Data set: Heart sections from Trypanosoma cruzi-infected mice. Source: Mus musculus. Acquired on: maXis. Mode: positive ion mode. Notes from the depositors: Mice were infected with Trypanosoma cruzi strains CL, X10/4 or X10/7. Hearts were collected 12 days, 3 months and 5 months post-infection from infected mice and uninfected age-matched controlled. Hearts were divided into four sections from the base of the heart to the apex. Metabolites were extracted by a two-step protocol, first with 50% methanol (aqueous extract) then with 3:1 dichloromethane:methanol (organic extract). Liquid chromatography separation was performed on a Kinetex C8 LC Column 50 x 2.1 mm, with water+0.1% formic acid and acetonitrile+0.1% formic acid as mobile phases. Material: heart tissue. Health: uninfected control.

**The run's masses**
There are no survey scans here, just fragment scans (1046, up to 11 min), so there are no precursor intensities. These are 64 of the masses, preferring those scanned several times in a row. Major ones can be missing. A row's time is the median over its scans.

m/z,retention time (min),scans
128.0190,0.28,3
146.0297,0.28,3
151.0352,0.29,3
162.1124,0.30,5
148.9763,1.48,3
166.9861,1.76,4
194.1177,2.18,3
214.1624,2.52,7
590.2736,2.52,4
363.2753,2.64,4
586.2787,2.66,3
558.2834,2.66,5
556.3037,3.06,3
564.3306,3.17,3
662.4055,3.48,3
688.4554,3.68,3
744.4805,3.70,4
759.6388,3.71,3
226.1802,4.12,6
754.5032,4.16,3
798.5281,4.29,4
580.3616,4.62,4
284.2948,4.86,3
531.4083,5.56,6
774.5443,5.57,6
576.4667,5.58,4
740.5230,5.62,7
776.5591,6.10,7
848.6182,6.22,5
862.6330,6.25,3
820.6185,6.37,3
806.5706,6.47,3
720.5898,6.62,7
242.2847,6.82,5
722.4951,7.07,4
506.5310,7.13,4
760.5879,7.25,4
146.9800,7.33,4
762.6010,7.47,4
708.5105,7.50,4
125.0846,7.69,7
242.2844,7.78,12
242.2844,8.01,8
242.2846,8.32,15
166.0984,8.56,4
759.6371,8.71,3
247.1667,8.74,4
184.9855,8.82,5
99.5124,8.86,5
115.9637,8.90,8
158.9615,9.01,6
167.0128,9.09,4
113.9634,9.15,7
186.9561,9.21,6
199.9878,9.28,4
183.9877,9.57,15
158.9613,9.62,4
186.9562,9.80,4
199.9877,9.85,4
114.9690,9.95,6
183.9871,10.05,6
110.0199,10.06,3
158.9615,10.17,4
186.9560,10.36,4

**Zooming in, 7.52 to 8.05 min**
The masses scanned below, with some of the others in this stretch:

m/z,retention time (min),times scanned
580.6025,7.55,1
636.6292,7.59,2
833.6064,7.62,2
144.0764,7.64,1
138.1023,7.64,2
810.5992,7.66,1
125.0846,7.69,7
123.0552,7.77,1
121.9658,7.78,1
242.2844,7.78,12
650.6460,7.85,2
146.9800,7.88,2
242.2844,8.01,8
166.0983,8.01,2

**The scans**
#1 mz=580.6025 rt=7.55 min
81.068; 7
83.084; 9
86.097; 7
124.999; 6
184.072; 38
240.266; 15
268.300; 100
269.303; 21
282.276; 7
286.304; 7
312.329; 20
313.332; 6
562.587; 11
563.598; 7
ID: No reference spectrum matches. No formula scored well. Losses from the precursor: H2O to 562.587. By mass alone: 86.097 C5H12N+.

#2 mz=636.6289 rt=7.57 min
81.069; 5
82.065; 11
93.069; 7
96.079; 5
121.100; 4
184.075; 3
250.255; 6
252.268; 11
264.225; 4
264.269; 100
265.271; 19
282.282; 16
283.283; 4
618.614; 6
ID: A weak lead: Cer 41:1;O2, C41H81NO3, [M+H]+. Confidence 0.60.
Peak assignments: 81.069 = C6H9+; 82.065 = C5H8N+; 93.069 = C7H9+; 252.268 = C17H34N+; 264.269 = C18H34N+; 618.614 = C41H80NO2+ (H2O lost)

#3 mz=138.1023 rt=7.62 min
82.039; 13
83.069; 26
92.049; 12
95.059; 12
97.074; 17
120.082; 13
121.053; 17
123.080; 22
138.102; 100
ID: Best ion formula, uncertain: C7H12N3+.

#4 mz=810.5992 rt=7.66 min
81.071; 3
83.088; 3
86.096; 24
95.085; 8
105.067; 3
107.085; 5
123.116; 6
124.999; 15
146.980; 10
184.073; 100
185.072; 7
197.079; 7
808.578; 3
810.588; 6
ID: C46H85NO8P+; most likely C46H84NO8P as [M+H]+. No structure assigned. Confidence 0.89. Likely class: Glycerophospholipids.
Peak assignments: 86.096 = C5H12N+; 95.085 = C7H11+; 107.085 = C8H11+; 123.116 = C9H15+; 197.079 = C10H13O4+

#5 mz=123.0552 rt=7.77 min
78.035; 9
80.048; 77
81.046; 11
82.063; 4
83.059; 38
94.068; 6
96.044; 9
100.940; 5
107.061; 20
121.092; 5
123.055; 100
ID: C6H7N2O+; most likely C6H6N2O as [M+H]+. No structure assigned. A better scan would help confirm this. Confidence 0.86.
Possible structures for C6H6N2O [M+H]+ (probability): Nicotinamide, NC(=O)c1cccnc1, p=0.39; Isonicotinamide, NC(=O)c1ccncc1, p=0.07; 4H-pyrrolo[1,2-e][1,2,5]oxadiazine, C1=NOc2cccn2C1, p=0.04; none of these, p=0.50
Peak assignments: 80.048 = C5H6N+ (HNCO lost); 81.046 = C4H5N2+ (C2H2O lost); 96.044 = C5H6NO+ (HCN lost); 123.055 = precursor

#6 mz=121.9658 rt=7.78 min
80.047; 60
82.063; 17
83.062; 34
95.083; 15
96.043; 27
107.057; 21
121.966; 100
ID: Reads as inorganic or metal-containing ion. A better scan would help confirm this. Confidence 0.62.

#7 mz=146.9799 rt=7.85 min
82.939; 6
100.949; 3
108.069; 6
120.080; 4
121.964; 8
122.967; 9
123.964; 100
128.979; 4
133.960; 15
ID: Reads as inorganic or metal-containing ion. Confidence 0.80.

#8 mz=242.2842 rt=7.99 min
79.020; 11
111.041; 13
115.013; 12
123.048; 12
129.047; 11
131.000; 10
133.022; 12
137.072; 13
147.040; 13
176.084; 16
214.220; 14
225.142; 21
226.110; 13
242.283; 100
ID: Composition C16H36N+; not identified further. Some main peaks are unassigned, so the spectrum may be mixed.

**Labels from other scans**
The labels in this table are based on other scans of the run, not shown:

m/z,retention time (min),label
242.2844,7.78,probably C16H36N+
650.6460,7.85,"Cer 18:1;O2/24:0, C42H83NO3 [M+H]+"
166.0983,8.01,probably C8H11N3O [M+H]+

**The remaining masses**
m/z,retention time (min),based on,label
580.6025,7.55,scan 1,unknown
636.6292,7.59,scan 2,"tentatively Cer 41:1;O2, C41H81NO3 [M+H]+"
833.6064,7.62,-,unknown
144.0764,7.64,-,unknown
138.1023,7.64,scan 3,tentatively C7H12N3+
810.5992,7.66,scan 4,probably C46H84NO8P [M+H]+
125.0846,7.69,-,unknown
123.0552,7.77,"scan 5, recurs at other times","probably C6H6N2O [M+H]+ (perhaps background, or a peak's tail)"
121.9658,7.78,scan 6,probably an inorganic or metal-containing ion
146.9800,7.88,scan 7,probably an inorganic or metal-containing ion
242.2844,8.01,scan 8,probably C16H36N+ (the spectrum may be mixed)